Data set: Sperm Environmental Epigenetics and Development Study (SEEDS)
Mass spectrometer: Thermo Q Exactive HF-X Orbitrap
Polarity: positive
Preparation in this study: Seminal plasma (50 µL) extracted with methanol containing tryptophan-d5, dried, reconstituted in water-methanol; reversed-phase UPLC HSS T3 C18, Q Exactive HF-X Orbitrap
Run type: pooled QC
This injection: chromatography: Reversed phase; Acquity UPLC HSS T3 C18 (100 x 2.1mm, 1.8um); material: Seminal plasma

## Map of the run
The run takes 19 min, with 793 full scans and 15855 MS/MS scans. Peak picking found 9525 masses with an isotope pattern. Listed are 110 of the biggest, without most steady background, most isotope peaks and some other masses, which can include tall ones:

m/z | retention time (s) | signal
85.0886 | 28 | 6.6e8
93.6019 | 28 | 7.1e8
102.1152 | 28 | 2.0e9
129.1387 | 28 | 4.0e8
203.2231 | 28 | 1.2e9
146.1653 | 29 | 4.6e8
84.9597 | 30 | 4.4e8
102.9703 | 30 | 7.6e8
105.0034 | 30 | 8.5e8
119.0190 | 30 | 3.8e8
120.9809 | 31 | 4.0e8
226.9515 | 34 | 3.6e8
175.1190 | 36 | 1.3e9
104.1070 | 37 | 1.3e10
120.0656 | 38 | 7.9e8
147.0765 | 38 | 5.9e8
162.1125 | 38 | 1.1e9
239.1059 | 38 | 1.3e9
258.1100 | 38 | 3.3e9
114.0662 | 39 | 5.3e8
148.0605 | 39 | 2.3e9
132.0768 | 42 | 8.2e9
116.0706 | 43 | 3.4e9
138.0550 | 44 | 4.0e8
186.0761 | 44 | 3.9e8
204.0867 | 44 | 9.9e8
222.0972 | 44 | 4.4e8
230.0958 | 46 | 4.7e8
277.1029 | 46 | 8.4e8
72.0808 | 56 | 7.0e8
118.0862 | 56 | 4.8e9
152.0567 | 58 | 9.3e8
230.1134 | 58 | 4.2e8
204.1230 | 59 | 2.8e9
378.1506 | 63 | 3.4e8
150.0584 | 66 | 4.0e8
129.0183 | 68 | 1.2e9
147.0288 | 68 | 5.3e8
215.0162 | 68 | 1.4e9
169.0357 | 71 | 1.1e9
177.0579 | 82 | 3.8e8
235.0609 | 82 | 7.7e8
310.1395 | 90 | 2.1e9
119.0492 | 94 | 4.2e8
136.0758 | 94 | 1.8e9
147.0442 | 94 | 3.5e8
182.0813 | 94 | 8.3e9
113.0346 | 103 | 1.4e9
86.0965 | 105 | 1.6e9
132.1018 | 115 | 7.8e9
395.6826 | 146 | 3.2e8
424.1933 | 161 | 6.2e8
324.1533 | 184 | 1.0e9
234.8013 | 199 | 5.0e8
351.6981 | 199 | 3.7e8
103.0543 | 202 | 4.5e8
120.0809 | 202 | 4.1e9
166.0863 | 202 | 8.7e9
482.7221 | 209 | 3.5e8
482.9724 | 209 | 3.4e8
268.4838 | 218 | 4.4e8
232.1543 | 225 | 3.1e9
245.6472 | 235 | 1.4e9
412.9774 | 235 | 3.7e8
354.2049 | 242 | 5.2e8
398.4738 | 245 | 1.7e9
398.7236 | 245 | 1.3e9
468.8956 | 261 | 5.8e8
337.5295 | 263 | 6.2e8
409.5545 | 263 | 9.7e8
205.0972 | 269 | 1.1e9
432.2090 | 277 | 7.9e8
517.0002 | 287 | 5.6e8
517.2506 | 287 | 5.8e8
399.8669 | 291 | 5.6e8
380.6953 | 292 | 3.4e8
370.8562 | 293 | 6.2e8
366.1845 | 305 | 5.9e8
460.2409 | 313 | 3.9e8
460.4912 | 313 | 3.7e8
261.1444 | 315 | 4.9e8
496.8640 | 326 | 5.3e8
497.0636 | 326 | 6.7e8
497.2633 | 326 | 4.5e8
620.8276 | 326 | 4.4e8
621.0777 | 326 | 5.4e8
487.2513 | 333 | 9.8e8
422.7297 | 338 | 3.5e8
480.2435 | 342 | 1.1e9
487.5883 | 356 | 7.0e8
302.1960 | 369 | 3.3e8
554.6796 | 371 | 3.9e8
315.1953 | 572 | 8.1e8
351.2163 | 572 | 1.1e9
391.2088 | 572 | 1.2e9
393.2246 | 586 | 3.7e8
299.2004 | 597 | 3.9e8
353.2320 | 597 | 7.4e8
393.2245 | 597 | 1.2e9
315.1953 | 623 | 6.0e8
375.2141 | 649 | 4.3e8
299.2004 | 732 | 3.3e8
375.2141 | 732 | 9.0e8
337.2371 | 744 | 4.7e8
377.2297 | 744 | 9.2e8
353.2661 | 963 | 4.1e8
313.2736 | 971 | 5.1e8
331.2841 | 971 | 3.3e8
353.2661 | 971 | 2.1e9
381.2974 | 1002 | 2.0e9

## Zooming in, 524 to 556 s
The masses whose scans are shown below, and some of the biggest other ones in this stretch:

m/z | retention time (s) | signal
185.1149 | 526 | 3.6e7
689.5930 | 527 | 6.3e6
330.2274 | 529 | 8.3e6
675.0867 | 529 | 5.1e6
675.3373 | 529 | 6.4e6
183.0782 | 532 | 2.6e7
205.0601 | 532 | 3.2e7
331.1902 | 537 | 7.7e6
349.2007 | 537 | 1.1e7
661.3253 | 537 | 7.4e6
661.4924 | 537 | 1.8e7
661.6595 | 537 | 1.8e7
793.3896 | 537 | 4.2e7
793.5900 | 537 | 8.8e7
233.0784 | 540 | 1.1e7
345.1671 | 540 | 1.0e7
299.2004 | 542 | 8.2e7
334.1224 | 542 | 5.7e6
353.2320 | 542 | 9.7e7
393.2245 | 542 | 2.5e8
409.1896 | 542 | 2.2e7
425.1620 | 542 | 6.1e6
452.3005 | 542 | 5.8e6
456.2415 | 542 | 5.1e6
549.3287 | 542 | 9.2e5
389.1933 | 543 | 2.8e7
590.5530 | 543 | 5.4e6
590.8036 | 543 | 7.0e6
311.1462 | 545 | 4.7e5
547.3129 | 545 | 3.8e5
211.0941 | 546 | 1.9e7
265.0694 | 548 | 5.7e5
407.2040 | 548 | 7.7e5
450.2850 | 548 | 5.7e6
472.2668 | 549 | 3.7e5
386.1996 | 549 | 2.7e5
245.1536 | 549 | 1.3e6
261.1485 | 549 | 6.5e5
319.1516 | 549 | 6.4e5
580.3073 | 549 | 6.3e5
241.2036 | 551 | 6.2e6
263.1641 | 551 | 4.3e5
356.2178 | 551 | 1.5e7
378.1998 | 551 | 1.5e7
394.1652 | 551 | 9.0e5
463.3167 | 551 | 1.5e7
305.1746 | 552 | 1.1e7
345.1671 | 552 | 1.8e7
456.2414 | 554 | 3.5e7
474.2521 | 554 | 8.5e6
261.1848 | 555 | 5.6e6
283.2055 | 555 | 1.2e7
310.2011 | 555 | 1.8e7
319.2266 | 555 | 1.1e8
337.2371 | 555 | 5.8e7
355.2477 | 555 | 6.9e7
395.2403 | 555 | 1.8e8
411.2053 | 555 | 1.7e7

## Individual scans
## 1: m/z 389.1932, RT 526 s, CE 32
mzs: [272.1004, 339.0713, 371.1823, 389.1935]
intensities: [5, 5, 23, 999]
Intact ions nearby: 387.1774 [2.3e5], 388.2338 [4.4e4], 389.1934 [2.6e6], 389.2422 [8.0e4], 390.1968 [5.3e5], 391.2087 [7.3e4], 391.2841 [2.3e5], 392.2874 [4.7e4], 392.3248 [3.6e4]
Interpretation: Ion formula probably C20H30NaO6+. (p = 0.90).
Annotated peaks: 371.1823: C20H28NaO5+ (H2O lost); 389.1935: precursor

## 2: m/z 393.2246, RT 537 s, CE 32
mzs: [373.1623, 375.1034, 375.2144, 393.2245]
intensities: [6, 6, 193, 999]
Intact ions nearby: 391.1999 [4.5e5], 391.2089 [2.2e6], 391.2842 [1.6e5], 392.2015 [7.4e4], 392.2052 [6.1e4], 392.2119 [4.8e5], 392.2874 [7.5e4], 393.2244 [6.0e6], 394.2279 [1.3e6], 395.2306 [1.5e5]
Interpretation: The ion is C20H34NaO6+. (p = 0.92).
Possible structures for C20H34O6 [M+Na]+ (probability): 6-keto-PGF1a, CCCCCC(O)C=CC1C(O)CC(O)C1CC(=O)CCCCC(=O)O 36%; grayanotoxin III, CC1(O)CC23CC(O)C4(O)C(CC(O)C4(C)C)C(C)(O)C2CCC1C3O 5%; Kalmanol, CC1(O)CC2(O)CC(O)C3(O)C(CC(O)C3(C)C)C(C)(O)C3CCC1C32 4%; something else 55%
Annotated peaks: 375.2144: C20H32NaO5+ (H2O lost); 393.2245: precursor

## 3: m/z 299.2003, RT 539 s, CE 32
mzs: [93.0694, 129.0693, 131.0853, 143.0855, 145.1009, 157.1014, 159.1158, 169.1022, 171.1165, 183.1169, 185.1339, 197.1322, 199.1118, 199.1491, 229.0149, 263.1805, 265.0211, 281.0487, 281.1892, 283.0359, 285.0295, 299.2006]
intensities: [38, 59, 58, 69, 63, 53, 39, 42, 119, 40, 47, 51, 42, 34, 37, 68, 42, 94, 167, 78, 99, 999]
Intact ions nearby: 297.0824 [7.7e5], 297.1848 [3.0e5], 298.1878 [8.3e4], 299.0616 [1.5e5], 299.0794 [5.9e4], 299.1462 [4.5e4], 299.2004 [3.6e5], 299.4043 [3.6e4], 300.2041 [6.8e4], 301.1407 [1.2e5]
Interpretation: The ion is C20H27O2+. (p = 1.00).
Annotated peaks: 93.0694: C7H9+; 129.0693: C10H9+ (C10H18O2 lost); 131.0853: C10H11+ (C10H16O2 lost); 143.0855: C11H11+ (C9H16O2 lost); 145.1009: C11H13+ (C9H14O2 lost); 157.1014: C12H13+ (C8H14O2 lost); 169.1022: C13H13+ (C7H14O2 lost); 171.1165: C13H15+ (C7H12O2 lost); 183.1169: C14H15+ (C6H12O2 lost); 197.1322: C15H17+ (C5H10O2 lost); 199.1118: C14H15O+ (C6H12O lost); 199.1491: C15H19+ (C5H8O2 lost); 263.1805: C20H23+ (2 H2O lost); 281.1892: C20H25O+ (H2O lost); 299.2006: precursor

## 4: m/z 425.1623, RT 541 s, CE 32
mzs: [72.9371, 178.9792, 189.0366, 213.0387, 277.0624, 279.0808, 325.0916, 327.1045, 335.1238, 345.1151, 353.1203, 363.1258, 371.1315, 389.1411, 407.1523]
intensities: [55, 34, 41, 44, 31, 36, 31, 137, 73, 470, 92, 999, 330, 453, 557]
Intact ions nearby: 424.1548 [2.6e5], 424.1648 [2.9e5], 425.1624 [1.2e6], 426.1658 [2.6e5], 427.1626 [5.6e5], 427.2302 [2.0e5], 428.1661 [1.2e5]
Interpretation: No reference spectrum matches. Ranked ion formulas (unconfirmed): C19H23F2N4O5+ 0.08. Losses from the precursor: H2O to 407.1523, 2 H2O to 389.1411, 3 H2O to 371.1315.

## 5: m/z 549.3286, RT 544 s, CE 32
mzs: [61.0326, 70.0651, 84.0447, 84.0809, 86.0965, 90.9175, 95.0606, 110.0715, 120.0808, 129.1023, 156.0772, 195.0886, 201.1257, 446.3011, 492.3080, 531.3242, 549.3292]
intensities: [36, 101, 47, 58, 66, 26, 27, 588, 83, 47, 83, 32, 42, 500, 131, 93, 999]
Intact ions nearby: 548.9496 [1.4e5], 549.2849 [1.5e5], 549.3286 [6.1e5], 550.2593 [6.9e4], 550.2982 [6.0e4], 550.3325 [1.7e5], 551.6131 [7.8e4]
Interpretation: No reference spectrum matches. Ranked ion formulas (unconfirmed): C28H45N4O7+ 0.50. Fragments with one fitting formula: 156.0772 C6H10N3O2+, 129.1023 C6H13N2O+, 120.0808 C8H10N+, 110.0715 C5H8N3+, 86.0965 C5H12N+, 84.0809 C5H10N+, 84.0447 C4H6NO+, 70.0651 C4H8N+.

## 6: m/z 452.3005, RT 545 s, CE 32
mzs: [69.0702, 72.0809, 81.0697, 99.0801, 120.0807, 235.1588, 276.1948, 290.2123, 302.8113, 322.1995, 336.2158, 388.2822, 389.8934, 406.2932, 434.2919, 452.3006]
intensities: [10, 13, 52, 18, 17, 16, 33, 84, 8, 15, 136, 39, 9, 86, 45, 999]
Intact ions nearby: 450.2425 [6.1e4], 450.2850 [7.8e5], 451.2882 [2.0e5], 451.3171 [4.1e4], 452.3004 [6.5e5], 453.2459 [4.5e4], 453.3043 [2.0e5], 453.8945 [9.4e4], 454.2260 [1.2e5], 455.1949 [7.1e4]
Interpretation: The ion is C25H42NO6+.

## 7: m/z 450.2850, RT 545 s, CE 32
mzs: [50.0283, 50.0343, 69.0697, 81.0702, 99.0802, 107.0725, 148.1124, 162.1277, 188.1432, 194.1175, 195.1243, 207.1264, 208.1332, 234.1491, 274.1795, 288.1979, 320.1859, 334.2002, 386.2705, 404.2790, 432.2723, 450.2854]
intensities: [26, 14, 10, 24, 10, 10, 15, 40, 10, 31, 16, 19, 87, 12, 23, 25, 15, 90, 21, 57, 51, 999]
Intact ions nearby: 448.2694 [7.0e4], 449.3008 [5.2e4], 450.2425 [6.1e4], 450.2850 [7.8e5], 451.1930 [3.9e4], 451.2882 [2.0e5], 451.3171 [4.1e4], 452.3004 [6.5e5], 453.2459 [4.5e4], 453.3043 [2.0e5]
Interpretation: The ion is C25H40NO6+. (p = 0.96).
Annotated peaks: 69.0697: C5H9+; 81.0702: C6H9+; 99.0802: C6H11O+; 107.0725: C7H9N+•; 148.1124: C10H14N+; 162.1277: C11H16N+; 188.1432: C13H18N+; 194.1175: C11H16NO2+; 207.1264: C12H17NO2+•; 208.1332: C12H18NO2+; 234.1491: C14H20NO2+; 274.1795: C17H24NO2+ (C8H16O4 lost); 320.1859: C18H26NO4+ (C7H14O2 lost); 386.2705: C24H36NO3+ (CH2O2 + H2O lost); 404.2790: C24H38NO4+ (CH2O2 lost); 450.2854: precursor

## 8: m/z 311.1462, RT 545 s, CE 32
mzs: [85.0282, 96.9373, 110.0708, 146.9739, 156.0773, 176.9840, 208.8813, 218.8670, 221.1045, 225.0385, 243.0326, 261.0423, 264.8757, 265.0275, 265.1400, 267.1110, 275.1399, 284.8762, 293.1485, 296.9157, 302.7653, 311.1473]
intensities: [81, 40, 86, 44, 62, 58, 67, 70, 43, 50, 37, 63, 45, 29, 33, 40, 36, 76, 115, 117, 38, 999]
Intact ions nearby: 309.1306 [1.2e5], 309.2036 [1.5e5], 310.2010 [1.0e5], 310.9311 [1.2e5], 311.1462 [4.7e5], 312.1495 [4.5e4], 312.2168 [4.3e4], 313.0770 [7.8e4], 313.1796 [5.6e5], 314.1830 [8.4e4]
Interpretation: Possibly a dimer of the ion at 156.0773. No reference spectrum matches. No confident formula. Losses from the precursor: CH2O2 to 265.1400. Fragments with one fitting formula: 156.0773 C6H10N3O2+, 110.0708 C5H8N3+, 85.0282 C4H5O2+.

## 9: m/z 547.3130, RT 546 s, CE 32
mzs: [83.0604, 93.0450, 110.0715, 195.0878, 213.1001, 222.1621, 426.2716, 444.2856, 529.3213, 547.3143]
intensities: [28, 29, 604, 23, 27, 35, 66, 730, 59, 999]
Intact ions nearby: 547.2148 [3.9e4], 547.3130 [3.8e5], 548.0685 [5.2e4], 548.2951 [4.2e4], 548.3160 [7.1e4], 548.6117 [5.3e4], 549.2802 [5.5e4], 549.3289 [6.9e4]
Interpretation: The ion is C28H43N4O7+. (p = 0.96). Class: Carboxylic acids and derivatives. A better scan would help confirm this.
Annotated peaks: 110.0715: C5H8N3+; 444.2856: C25H38N3O4+ (C3H5NO3 lost); 547.3143: precursor

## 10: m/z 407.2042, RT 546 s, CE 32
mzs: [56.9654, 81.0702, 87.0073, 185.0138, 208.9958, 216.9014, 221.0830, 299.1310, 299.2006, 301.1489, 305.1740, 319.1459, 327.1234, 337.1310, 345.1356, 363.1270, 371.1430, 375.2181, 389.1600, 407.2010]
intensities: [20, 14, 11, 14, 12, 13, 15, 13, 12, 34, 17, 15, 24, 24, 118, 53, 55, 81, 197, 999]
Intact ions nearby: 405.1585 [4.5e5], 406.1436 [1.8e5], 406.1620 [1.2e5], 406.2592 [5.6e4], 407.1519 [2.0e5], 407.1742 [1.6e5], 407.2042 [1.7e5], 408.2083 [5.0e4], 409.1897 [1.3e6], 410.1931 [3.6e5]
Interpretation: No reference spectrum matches. No confident formula. Fragments with one fitting formula: 87.0073 C3H3O3+, 81.0702 C6H9+. The spectrum may be mixed.

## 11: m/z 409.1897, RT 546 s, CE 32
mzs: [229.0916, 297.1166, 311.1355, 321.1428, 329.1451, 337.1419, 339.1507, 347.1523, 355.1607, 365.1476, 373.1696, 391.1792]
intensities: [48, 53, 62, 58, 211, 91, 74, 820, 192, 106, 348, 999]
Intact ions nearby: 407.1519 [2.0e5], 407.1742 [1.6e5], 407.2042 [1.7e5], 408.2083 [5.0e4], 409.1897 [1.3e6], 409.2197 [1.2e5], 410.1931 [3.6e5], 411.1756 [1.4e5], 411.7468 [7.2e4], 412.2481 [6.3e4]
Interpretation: Reads as metal adduct ion. (p = 0.63)

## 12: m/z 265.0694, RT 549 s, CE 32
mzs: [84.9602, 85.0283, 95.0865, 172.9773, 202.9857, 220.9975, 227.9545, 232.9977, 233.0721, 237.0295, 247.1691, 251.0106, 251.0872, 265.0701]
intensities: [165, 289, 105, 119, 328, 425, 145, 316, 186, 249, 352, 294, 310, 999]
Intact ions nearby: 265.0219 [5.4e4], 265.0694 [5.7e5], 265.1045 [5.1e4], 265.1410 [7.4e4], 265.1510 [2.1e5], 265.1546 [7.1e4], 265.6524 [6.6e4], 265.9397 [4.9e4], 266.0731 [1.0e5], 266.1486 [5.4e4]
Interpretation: The ion is C12H10N4NaO2+. Another ion of the same compound would help confirm this. Some main peaks are unassigned, so the spectrum may be mixed.

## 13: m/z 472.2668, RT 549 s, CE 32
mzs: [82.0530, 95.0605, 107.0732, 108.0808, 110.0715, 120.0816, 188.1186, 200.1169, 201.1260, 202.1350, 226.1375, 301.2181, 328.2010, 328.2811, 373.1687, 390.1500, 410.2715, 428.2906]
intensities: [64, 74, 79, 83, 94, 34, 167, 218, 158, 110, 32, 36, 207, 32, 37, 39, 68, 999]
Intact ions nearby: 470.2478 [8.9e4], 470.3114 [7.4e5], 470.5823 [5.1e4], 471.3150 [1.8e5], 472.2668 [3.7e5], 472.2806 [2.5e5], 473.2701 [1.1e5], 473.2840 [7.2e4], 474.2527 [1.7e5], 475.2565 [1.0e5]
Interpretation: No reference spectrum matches. No confident formula. Fragments with one fitting formula: 110.0715 C5H8N3+, 108.0808 C7H10N+, 95.0605 C5H7N2+.

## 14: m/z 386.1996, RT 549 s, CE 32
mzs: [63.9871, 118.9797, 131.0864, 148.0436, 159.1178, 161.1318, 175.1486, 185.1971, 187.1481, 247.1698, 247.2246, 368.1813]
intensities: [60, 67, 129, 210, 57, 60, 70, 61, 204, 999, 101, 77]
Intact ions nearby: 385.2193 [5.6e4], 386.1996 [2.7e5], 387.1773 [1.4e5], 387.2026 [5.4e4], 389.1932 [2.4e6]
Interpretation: C19H32NO5S+; most likely C19H31NO5S as [M+H]+. No structure assigned. (p = 0.90).
Annotated peaks: 118.9797: C3H3O3S+; 131.0864: C10H11+; 148.0436: C5H10NO2S+; 159.1178: C12H15+; 161.1318: C12H17+; 175.1486: C13H19+; 187.1481: C14H19+ (C5H13NO5S lost); 247.1698: C16H23O2+ (C3H9NO3S lost)

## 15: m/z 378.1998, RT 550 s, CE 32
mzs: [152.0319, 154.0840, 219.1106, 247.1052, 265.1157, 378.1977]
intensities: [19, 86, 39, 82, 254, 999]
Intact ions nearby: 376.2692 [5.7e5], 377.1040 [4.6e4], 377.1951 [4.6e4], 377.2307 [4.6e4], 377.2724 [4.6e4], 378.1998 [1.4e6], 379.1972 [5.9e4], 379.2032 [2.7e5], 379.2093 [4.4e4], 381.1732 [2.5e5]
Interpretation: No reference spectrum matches. Ranked ion formulas (unconfirmed): C17H29N3NaO5+ 0.36.

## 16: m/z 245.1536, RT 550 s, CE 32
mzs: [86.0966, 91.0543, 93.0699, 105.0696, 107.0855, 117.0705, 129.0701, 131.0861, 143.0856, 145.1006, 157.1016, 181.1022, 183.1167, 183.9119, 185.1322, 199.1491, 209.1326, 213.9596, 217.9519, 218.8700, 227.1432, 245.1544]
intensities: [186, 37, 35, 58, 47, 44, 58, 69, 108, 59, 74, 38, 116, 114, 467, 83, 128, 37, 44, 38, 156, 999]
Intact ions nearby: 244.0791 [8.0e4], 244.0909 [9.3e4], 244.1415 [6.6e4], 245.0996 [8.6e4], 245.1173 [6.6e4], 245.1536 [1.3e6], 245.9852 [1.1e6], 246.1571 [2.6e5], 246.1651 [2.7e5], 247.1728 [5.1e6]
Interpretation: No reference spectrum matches. No confident formula. Losses from the precursor: H2O to 227.1432, 2 H2O to 209.1326, CH2O2 to 199.1491, C2H4O2 to 185.1322. Fragments with one fitting formula: 157.1016 C12H13+, 143.0856 C11H11+, 131.0861 C10H11+, 129.0701 C10H9+, 117.0705 C9H9+, 107.0855 C8H11+, 105.0696 C8H9+, 93.0699 C7H9+, 91.0543 C7H7+, 86.0966 C5H12N+.

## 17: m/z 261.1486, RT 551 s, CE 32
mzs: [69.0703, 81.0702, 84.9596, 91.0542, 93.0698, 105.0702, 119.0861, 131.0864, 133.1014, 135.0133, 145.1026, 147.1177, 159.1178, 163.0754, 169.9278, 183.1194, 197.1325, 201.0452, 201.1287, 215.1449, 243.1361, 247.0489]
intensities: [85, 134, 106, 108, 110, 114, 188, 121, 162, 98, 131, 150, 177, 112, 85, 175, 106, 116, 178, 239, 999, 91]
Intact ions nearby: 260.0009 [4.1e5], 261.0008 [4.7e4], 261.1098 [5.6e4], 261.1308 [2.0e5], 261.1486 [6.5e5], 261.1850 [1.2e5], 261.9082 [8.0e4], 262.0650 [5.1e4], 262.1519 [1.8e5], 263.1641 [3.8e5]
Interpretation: The ion is C16H21O3+.

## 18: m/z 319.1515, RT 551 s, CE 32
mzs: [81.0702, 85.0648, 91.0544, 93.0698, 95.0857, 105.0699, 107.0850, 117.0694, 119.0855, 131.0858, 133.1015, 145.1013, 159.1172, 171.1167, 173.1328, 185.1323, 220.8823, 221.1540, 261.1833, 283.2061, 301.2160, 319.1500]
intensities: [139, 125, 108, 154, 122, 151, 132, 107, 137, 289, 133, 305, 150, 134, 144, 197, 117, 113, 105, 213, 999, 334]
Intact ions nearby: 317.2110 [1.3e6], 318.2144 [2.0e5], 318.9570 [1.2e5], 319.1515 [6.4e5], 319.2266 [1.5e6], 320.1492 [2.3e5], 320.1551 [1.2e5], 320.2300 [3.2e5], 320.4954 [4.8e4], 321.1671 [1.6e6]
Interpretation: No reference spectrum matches. No confident formula. Fragments with one fitting formula: 173.1328 C13H17+, 159.1172 C12H15+, 145.1013 C11H13+, 133.1015 C10H13+, 131.0858 C10H11+, 119.0855 C9H11+, 117.0694 C9H9+, 107.0850 C8H11+, 105.0699 C8H9+, 95.0857 C7H11+, 93.0698 C7H9+, 91.0544 C7H7+, 85.0648 C5H9O+, 81.0702 C6H9+. The spectrum may be mixed.

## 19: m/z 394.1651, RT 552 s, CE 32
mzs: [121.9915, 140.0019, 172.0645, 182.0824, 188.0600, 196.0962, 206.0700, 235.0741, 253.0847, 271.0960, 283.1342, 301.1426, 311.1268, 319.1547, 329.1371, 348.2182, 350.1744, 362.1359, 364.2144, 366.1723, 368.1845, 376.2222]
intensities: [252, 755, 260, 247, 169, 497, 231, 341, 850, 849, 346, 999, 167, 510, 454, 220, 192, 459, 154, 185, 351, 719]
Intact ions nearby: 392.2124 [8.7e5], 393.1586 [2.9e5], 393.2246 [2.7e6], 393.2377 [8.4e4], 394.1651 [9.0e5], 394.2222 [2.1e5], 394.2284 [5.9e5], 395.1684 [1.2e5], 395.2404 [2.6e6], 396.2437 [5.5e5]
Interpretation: Likely calcium adduct ion: CaC14H31N4O4Cl+. (p = 0.56)

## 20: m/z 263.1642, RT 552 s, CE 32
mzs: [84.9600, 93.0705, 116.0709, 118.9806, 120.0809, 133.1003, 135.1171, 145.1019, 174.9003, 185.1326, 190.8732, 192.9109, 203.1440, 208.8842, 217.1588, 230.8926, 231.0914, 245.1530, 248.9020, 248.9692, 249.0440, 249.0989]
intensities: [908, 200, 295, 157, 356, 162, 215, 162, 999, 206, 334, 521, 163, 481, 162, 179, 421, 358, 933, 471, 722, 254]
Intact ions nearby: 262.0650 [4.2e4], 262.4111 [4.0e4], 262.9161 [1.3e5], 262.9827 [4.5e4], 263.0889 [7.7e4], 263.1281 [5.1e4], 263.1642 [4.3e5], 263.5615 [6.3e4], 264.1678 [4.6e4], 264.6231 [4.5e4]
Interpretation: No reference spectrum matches. No confident formula. Losses from the precursor: H2O to 245.1530, CH2O2 to 217.1588, C2H4O2 to 203.1440. Fragments with one fitting formula: 145.1019 C11H13+, 135.1171 C10H15+, 93.0705 C7H9+.

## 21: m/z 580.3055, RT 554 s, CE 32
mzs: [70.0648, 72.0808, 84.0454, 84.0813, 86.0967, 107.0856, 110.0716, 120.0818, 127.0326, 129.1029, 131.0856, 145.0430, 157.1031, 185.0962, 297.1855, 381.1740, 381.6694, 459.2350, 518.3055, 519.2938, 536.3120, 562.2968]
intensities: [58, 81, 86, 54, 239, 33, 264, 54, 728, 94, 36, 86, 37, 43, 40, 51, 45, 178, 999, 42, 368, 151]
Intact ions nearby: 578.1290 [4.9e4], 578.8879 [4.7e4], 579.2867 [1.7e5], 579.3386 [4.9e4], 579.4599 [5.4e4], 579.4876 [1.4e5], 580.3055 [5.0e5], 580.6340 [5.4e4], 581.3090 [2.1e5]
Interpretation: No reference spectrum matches. No confident formula. Losses from the precursor: H2O to 562.2968. Fragments with one fitting formula: 129.1029 C6H13N2O+, 110.0716 C5H8N3+, 86.0967 C5H12N+, 84.0813 C5H10N+, 72.0808 C4H10N+, 70.0648 C4H8N+.

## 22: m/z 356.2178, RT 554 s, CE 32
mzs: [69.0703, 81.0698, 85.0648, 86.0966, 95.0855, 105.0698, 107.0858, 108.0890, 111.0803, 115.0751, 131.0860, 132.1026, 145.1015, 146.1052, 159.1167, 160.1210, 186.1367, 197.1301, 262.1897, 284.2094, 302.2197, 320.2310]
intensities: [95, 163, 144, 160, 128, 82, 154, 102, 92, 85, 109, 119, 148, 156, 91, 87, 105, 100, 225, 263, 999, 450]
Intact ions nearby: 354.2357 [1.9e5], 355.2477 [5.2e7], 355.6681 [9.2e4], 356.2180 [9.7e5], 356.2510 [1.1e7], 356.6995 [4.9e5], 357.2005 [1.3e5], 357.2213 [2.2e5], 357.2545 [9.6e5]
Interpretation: The ion is C17H30N3O5+. A better scan would help confirm this. (p = 0.96) The spectrum may be mixed.
Annotated peaks: 69.0703: C5H9+; 81.0698: C6H9+; 85.0648: C5H9O+; 86.0966: C5H12N+; 95.0855: C7H11+; 105.0698: C8H9+; 107.0858: C8H11+; 111.0803: C7H11O+; 115.0751: C6H11O2+; 131.0860: C10H11+; 132.1026: C6H14NO2+; 145.1015: C11H13+; 159.1167: C12H15+ (C5H15N3O5 lost)

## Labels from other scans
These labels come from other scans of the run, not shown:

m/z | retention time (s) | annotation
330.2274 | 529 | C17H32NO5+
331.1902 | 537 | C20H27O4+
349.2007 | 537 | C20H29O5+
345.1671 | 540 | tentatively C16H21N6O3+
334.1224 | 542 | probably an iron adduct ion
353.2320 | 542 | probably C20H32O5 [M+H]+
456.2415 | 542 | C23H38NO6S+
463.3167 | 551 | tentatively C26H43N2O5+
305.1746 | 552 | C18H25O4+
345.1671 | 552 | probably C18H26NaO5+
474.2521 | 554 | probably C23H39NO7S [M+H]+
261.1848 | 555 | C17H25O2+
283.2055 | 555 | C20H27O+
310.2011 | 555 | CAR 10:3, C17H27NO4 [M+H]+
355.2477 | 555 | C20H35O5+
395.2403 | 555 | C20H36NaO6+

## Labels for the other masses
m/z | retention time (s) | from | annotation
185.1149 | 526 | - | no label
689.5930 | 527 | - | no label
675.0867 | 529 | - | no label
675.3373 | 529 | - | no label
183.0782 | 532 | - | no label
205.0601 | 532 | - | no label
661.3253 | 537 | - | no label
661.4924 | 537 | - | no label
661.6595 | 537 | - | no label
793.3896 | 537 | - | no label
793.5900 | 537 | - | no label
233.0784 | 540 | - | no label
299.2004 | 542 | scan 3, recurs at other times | C20H27O2+ (perhaps background, or a peak's tail)
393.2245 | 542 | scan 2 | C20H34NaO6+
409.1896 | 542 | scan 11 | probably a metal adduct ion
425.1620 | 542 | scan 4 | no label
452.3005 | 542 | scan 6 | probably C25H42NO6+
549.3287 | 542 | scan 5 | no label
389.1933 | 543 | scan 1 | tentatively C20H30NaO6+
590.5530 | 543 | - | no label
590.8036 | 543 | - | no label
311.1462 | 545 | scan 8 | no label
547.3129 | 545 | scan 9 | probably C28H43N4O7+
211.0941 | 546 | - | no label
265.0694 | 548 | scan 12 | probably C12H10N4NaO2+ (the spectrum may be mixed)
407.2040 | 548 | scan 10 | no label
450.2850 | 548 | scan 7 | C25H40NO6+
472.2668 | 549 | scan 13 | no label
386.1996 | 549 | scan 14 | probably C19H31NO5S [M+H]+
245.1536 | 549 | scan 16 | no label
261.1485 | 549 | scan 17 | probably C16H21O3+
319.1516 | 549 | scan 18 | no label
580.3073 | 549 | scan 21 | no label
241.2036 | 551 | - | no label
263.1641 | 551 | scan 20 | no label
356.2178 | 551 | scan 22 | probably C17H30N3O5+ (the spectrum may be mixed)
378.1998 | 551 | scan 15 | no label
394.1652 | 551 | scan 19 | probably a calcium adduct ion
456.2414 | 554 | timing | probably [M+H-H2O]+ of the molecule that gives 474.2521 (C23H39NO7S)
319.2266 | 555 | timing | probably [M+H-2H2O]+ of the molecule that gives 355.2477 (C20H34O5)
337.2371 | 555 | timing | probably [M+H-H2O]+ of the molecule that gives 355.2477 (C20H34O5)
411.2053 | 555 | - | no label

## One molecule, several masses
- At 554 s, 2 masses probably come from one molecule, C23H39NO7S: 474.2521 [M+H]+ and 456.2414 [M+H-H2O]+.
- At 555 s, 3 masses probably come from one molecule, C20H34O5: 355.2477 [M+H]+, 337.2371 [M+H-H2O]+ and 319.2266 [M+H-2H2O]+.